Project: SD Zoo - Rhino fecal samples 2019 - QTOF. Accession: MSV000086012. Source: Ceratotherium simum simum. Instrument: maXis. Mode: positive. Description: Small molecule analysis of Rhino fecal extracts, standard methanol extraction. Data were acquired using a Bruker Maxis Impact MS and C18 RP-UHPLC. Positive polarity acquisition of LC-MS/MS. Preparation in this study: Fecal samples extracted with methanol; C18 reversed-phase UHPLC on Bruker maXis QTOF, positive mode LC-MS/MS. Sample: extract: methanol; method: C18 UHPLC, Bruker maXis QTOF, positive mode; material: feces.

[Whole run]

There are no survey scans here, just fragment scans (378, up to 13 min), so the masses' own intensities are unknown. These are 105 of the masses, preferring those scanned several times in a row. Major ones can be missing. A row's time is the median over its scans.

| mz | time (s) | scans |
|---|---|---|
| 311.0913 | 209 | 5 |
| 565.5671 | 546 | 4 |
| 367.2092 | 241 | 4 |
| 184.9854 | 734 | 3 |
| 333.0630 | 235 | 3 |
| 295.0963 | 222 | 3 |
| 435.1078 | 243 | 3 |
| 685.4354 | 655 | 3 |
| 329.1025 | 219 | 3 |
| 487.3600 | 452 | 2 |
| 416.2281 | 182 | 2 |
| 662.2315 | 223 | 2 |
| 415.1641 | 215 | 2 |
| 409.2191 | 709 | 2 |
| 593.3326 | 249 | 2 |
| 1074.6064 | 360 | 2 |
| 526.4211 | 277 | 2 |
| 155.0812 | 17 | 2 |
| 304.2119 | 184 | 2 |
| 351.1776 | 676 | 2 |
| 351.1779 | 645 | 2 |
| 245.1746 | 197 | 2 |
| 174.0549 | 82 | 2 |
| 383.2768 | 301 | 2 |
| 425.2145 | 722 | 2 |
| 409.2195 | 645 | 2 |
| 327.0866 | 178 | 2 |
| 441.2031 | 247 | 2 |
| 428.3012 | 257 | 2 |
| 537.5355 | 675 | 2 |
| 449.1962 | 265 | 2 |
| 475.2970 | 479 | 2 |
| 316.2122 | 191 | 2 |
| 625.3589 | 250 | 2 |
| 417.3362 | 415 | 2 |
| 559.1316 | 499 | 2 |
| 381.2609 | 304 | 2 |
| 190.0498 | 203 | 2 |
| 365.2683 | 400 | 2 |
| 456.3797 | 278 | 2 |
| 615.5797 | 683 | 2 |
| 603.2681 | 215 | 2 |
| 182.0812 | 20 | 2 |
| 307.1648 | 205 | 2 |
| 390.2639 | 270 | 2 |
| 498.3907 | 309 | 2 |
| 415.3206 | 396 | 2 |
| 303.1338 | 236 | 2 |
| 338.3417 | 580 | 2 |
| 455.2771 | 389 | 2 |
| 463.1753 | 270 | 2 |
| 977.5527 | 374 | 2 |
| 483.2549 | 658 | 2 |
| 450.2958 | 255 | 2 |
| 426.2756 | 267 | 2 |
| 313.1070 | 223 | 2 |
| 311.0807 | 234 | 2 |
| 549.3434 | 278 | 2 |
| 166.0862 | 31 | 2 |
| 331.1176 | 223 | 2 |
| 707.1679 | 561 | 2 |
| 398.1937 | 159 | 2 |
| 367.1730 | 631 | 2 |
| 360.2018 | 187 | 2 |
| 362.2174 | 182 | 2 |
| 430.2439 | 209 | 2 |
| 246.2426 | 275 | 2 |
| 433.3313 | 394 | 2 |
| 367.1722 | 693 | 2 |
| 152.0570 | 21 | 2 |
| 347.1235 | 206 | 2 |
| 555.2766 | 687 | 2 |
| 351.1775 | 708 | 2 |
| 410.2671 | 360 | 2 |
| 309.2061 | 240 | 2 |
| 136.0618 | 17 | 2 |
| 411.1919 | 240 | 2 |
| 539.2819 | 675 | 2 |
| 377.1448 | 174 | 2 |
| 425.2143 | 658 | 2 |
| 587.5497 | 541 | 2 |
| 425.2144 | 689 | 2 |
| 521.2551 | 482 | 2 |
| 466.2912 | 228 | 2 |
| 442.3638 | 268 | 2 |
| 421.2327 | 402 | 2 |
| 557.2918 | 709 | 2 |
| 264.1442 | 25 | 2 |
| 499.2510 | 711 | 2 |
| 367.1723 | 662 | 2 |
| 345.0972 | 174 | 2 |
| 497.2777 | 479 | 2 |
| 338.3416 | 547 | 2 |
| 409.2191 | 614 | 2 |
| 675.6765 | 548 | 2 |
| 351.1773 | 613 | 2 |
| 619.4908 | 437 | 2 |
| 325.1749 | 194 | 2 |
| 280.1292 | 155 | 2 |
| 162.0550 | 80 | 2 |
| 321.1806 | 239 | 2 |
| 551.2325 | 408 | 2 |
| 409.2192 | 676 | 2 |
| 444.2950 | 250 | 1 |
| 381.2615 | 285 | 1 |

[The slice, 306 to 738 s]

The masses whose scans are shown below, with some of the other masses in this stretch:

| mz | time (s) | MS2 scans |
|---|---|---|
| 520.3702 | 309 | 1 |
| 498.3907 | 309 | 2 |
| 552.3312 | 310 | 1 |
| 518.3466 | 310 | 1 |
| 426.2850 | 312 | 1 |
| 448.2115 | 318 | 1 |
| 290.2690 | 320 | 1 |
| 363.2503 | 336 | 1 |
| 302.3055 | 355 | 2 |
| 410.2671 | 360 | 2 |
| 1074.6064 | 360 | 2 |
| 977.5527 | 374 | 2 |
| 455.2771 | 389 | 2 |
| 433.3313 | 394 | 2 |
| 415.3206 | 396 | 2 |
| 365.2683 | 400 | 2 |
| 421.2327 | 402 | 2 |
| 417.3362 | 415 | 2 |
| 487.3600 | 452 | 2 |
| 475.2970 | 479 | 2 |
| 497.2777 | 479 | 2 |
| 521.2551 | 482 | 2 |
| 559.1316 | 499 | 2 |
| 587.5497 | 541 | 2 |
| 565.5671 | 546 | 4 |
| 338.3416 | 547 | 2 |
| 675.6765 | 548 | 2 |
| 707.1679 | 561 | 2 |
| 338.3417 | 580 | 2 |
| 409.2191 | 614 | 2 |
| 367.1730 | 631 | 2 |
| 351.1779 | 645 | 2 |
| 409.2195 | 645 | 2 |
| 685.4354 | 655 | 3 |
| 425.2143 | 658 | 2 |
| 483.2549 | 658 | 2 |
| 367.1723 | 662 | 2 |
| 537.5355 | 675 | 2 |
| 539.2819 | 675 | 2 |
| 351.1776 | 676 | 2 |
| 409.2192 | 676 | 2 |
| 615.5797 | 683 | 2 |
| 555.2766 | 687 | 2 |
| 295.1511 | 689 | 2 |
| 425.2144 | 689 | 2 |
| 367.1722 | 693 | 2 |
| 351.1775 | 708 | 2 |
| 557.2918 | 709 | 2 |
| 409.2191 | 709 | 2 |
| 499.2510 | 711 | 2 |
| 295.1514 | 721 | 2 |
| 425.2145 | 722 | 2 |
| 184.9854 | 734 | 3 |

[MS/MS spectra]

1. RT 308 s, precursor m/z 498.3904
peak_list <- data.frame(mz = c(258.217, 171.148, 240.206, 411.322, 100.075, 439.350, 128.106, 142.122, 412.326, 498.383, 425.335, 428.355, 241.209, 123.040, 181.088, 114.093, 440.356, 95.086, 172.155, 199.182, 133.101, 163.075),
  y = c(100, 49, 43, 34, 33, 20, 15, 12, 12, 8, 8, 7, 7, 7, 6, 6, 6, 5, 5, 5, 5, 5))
Ion formula probably C27H52N3O5+. Estimated probability 0.82.
Annotated peaks: 95.086: C7H11+; 100.075: C5H10NO+; 123.040: C2H7N2O4+; 128.106: C7H14NO+; 133.101: C10H13+; 142.122: C8H16NO+; 163.075: C10H11O2+; 171.148: C9H19N2O+; 240.206: C13H26N3O+; 258.217: C13H28N3O2+; 411.322: C23H43N2O4+

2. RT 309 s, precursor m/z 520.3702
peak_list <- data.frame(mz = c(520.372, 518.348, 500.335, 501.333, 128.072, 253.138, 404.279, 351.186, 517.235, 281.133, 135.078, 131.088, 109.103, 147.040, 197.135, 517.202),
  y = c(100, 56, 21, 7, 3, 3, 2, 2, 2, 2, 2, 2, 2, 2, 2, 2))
Ion formula probably C27H51N3NaO5+. This ion alone may not settle the call.

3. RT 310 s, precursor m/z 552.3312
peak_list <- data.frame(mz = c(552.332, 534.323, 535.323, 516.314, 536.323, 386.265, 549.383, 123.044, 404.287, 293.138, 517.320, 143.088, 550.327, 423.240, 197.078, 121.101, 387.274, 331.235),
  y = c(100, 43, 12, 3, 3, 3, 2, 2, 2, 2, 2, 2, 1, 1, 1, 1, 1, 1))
Ion formula probably C33H46NO6+.

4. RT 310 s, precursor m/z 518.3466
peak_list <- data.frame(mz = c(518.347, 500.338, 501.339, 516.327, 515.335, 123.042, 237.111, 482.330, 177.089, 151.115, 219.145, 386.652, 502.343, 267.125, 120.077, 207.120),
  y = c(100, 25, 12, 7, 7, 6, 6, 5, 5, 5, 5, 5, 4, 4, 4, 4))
Ion formula probably C30H48NO6+. A better scan would help confirm this.

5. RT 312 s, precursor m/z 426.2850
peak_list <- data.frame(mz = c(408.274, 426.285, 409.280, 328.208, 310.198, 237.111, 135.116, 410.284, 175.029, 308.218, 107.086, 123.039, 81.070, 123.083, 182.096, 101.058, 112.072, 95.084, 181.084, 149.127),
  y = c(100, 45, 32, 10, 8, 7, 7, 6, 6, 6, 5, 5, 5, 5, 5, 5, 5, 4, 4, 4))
Ion formula probably C23H40NO6+. Estimated probability 0.58.
Annotated peaks: 81.070: C6H9+; 95.084: C7H11+; 107.086: C8H11+; 135.116: C10H15+; 182.096: C13H12N+; 237.111: C13H17O4+; 408.274: C23H38NO5+; 426.285: precursor

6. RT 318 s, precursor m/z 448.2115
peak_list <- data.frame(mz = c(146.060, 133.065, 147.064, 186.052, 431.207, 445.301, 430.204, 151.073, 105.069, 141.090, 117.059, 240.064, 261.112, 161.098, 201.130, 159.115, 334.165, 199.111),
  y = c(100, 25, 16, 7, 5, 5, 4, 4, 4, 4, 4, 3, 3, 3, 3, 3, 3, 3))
Ion formula probably C27H30NO5+. A better scan would help confirm this. Estimated probability 0.81.
Annotated peaks: 105.069: C8H9+; 133.065: C9H9O+; 146.060: C9H8NO+

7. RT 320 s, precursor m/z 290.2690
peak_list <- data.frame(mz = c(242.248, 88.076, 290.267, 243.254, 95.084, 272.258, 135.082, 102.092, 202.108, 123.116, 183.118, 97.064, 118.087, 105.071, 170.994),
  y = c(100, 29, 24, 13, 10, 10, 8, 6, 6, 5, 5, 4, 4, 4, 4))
C16H36NO3+; most likely C16H35NO3 as [M+H]+. No structure assigned. Estimated probability 0.79. Likely class: Organonitrogen compounds.
Annotated peaks: 88.076: C4H10NO+; 97.064: C6H9O+; 102.092: C5H12NO+; 105.071: C8H9+; 118.087: C5H12NO2+; 123.116: C9H15+; 242.248: C15H32NO+; 272.258: C16H34NO2+; 290.267: precursor
Chance of each structure for C16H35NO3 [M+H]+: N,N-bis(2-hydroxyethyl)dodecan-1-amine oxide, CCCCCCCCCCCC[N+]([O-])(CCO)CCO: 46%; other: 54%

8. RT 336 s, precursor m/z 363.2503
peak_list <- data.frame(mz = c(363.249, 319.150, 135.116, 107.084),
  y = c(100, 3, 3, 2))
Ion formula probably C20H36NaO4+. A better scan would help confirm this. Estimated probability 0.73.
Annotated peaks: 135.116: C10H15+; 363.249: precursor

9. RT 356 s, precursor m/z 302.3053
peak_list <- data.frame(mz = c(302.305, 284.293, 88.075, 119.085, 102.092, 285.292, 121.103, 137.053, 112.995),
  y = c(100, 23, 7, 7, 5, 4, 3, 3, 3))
The ion is C18H40NO2+.

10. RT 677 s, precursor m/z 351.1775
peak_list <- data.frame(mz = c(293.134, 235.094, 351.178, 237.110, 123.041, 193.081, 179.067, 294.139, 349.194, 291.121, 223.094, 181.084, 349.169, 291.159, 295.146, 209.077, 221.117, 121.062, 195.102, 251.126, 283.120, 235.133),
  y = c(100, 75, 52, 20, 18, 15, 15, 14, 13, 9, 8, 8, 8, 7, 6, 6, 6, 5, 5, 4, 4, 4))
C17H28NaO6+; most likely C17H28O6 as [M+Na]+. No structure assigned.

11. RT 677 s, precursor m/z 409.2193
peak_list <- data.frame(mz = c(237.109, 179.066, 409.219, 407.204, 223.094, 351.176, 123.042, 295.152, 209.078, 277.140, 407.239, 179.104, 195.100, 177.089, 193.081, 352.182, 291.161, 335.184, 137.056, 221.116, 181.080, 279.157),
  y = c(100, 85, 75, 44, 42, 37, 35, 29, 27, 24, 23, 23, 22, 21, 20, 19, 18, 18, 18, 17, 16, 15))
Ion formula probably C20H34NaO7+. The call may need more than this one scan. Estimated probability 0.72.
Annotated peaks: 123.042: C5H8NaO2+; 137.056: C6H10NaO2+; 177.089: C9H14NaO2+; 179.104: C9H16NaO2+; 209.078: C9H14NaO4+; 221.116: C13H17O3+; 223.094: C10H16NaO4+; 237.109: C11H18NaO4+; 279.157: C14H24NaO4+; 335.184: C19H27O5+; 409.219: precursor

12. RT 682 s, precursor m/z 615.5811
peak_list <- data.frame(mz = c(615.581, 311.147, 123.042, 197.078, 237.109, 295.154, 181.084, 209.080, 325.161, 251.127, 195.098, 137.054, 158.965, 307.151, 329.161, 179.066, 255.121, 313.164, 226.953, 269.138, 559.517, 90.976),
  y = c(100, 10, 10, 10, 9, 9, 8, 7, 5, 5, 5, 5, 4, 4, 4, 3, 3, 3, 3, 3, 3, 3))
Mass differences fit C4H8 to 559.517.

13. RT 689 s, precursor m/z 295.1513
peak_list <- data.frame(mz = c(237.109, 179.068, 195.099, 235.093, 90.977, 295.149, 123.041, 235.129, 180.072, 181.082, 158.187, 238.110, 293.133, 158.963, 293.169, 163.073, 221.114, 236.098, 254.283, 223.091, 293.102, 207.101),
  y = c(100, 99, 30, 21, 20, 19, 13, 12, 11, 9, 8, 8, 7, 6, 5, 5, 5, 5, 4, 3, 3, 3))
Ion formula probably C14H24NaO5+. Estimated probability 0.80.
Annotated peaks: 123.041: C5H8NaO2+; 163.073: C8H12NaO2+; 179.068: C8H12NaO3+; 195.099: C9H16NaO3+; 221.114: C11H18NaO3+; 235.093: C11H16NaO4+; 237.109: C11H18NaO4+; 295.149: precursor
Chance of each structure for C14H24O5 [M+Na]+: 1,2-bis[(4S)-2,2-dimethyl-1,3-dioxolan-4-yl]but-3-en-2-ol, C=CC(O)(CC1COC(C)(C)O1)C1COC(C)(C)O1: 16%; other: 84%

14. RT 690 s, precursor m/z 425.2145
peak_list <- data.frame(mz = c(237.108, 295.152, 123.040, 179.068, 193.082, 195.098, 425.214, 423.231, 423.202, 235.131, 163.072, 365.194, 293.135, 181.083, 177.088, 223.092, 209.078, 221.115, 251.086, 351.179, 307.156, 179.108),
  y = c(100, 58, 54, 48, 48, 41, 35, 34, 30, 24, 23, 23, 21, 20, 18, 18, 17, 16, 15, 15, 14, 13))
C20H34NaO8+; most likely C20H34O8 as [M+Na]+. No structure assigned. Estimated probability 0.90.
Annotated peaks: 163.072: C8H12NaO2+; 177.088: C9H14NaO2+; 179.068: C8H12NaO3+; 181.083: C8H14NaO3+; 193.082: C9H14NaO3+; 195.098: C9H16NaO3+; 209.078: C9H14NaO4+; 221.115: C11H18NaO3+; 235.131: C12H20NaO3+; 237.108: C11H18NaO4+; 293.135: C14H22NaO5+; 295.152: C14H24NaO5+; 351.179: C19H27O6+; 365.194: C18H30NaO6+; 425.214: precursor

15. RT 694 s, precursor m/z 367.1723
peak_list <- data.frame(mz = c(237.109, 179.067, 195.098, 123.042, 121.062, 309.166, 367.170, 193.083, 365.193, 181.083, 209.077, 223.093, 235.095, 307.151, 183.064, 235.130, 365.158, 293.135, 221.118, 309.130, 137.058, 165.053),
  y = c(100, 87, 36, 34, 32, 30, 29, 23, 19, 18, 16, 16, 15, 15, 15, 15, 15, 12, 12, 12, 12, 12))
C17H28NaO7+; most likely C17H28O7 as [M+Na]+. No structure assigned. A better scan would help confirm this. Estimated probability 0.77.
Annotated peaks: 121.062: C6H10NaO+; 123.042: C5H8NaO2+; 137.058: C6H10NaO2+; 165.053: C7H10NaO3+; 179.067: C8H12NaO3+; 181.083: C8H14NaO3+; 183.064: C9H11O4+; 193.083: C9H14NaO3+; 195.098: C9H16NaO3+; 221.118: C13H17O3+; 223.093: C10H16NaO4+; 235.095: C11H16NaO4+; 235.130: C12H20NaO3+; 237.109: C11H18NaO4+; 293.135: C14H22NaO5+; 307.151: C15H24NaO5+; 309.130: C14H22NaO6+; 309.166: C15H26NaO5+; 367.170: precursor

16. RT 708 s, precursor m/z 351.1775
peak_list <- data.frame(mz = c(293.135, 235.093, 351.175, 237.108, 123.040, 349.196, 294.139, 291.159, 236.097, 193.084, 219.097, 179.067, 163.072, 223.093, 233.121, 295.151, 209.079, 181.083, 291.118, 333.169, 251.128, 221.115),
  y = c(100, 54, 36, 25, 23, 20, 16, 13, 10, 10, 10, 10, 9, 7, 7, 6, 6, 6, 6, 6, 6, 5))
Ion formula probably C17H28NaO6+. A better scan would help confirm this.

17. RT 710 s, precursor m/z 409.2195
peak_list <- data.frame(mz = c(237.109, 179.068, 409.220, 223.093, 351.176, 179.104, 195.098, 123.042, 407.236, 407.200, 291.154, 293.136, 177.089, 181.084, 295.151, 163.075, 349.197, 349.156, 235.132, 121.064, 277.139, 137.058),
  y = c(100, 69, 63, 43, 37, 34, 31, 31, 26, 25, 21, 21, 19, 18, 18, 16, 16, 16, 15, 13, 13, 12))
Ion formula probably C20H34NaO7+. A better scan would help confirm this. Estimated probability 0.76.
Annotated peaks: 123.042: C5H8NaO2+; 163.075: C10H11O2+; 179.068: C8H12NaO3+; 179.104: C9H16NaO2+; 195.098: C9H16NaO3+; 235.132: C14H19O3+; 237.109: C11H18NaO4+; 293.136: C14H22NaO5+; 295.151: C14H24NaO5+; 349.197: C18H30NaO5+; 409.220: precursor

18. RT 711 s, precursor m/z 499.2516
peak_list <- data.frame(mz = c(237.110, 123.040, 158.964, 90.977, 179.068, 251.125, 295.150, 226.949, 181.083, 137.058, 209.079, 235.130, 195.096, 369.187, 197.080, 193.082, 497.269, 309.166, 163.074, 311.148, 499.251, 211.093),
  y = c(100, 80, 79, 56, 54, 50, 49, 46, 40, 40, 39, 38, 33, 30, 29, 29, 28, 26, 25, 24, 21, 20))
Ion formula probably C23H40NaO10+. A better scan would help confirm this.

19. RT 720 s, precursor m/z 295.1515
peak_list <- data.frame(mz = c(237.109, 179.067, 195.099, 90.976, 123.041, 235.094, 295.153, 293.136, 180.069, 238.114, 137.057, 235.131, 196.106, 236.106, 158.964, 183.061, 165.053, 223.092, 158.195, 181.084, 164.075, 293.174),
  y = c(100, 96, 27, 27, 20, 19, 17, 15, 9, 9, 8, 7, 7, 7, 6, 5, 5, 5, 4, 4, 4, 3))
Ion formula probably C14H24NaO5+. Estimated probability 0.80.
Annotated peaks: 123.041: C5H8NaO2+; 137.057: C6H10NaO2+; 165.053: C7H10NaO3+; 179.067: C8H12NaO3+; 195.099: C9H16NaO3+; 235.094: C11H16NaO4+; 235.131: C12H20NaO3+; 237.109: C11H18NaO4+; 295.153: precursor
Chance of each structure for C14H24O5 [M+Na]+: 1,2-bis[(4S)-2,2-dimethyl-1,3-dioxolan-4-yl]but-3-en-2-ol, C=CC(O)(CC1COC(C)(C)O1)C1COC(C)(C)O1: 16%; other: 84%

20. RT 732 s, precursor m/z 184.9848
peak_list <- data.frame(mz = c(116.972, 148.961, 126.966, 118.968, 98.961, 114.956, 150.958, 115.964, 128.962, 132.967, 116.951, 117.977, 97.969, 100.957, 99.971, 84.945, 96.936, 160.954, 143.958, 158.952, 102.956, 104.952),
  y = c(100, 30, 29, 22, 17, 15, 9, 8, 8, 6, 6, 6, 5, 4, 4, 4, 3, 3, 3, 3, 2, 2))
Reads as inorganic or metal-containing ion. Estimated probability 0.80.

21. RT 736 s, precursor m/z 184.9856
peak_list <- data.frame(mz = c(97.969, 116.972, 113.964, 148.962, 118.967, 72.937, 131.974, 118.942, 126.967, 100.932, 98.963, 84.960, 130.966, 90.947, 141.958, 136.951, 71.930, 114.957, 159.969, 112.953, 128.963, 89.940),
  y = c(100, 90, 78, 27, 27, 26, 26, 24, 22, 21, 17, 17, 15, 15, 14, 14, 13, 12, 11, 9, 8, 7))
Reads as inorganic or metal-containing ion. Estimated probability 0.80.

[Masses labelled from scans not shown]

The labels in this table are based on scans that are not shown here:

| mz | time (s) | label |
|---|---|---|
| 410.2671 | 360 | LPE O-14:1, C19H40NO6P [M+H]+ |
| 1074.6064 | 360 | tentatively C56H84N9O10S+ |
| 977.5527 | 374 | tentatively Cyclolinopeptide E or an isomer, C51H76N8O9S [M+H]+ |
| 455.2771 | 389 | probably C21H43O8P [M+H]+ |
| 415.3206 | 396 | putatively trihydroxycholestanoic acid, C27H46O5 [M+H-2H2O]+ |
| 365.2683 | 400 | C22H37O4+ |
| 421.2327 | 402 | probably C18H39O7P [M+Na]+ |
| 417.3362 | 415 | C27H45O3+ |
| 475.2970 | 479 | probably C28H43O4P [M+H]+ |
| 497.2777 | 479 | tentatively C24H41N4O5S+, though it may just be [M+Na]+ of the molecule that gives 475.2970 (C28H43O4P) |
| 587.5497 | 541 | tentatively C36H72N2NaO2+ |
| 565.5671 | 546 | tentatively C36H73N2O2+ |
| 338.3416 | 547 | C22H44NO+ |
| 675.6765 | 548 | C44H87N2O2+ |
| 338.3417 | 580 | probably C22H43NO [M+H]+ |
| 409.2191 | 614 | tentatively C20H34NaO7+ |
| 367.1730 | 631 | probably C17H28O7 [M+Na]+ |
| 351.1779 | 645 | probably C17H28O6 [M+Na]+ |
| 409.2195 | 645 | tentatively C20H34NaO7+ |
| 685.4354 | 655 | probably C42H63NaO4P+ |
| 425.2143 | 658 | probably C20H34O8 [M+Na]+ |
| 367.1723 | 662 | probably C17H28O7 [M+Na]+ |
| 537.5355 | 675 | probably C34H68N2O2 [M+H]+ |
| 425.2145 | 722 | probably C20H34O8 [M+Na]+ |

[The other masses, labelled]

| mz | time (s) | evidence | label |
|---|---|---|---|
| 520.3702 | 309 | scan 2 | tentatively C27H51N3NaO5+ |
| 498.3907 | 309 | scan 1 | tentatively C27H52N3O5+ |
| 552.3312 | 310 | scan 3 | tentatively C33H46NO6+ |
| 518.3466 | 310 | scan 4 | tentatively C30H48NO6+ |
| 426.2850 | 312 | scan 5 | tentatively C23H40NO6+ |
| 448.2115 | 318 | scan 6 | tentatively C27H30NO5+ |
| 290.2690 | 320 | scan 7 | probably C16H35NO3 [M+H]+ |
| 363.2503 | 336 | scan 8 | tentatively C20H36NaO4+ |
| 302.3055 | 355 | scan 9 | probably C18H40NO2+ |
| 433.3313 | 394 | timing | probably [M+H-H2O]+ of the molecule that gives 415.3206 (putatively trihydroxycholestanoic acid) |
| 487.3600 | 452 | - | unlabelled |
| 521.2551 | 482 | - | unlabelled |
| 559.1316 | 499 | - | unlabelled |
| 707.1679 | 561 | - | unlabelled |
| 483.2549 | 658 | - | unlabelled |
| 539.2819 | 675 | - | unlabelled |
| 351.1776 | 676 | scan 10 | probably C17H28O6 [M+Na]+ |
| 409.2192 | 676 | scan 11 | tentatively C20H34NaO7+ |
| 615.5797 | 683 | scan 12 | unlabelled |
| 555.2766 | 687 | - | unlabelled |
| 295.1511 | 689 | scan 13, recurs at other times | tentatively C14H24NaO5+ (perhaps background, or a peak's tail) |
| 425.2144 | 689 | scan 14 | probably C20H34O8 [M+Na]+ |
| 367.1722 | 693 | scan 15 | probably C17H28O7 [M+Na]+ |
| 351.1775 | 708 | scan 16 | tentatively C17H28NaO6+ |
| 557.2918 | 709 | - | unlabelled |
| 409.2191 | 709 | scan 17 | tentatively C20H34NaO7+ |
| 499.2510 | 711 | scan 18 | tentatively C23H40NaO10+ |
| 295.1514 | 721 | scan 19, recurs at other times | tentatively C14H24NaO5+ (perhaps background, or a peak's tail) |
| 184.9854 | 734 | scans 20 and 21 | probably an inorganic or metal-containing ion |

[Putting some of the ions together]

- At 396 s, 2 masses probably come from one molecule, putatively trihydroxycholestanoic acid (C27H46O5): 415.3206 [M+H-2H2O]+ and 433.3313 [M+H-H2O]+.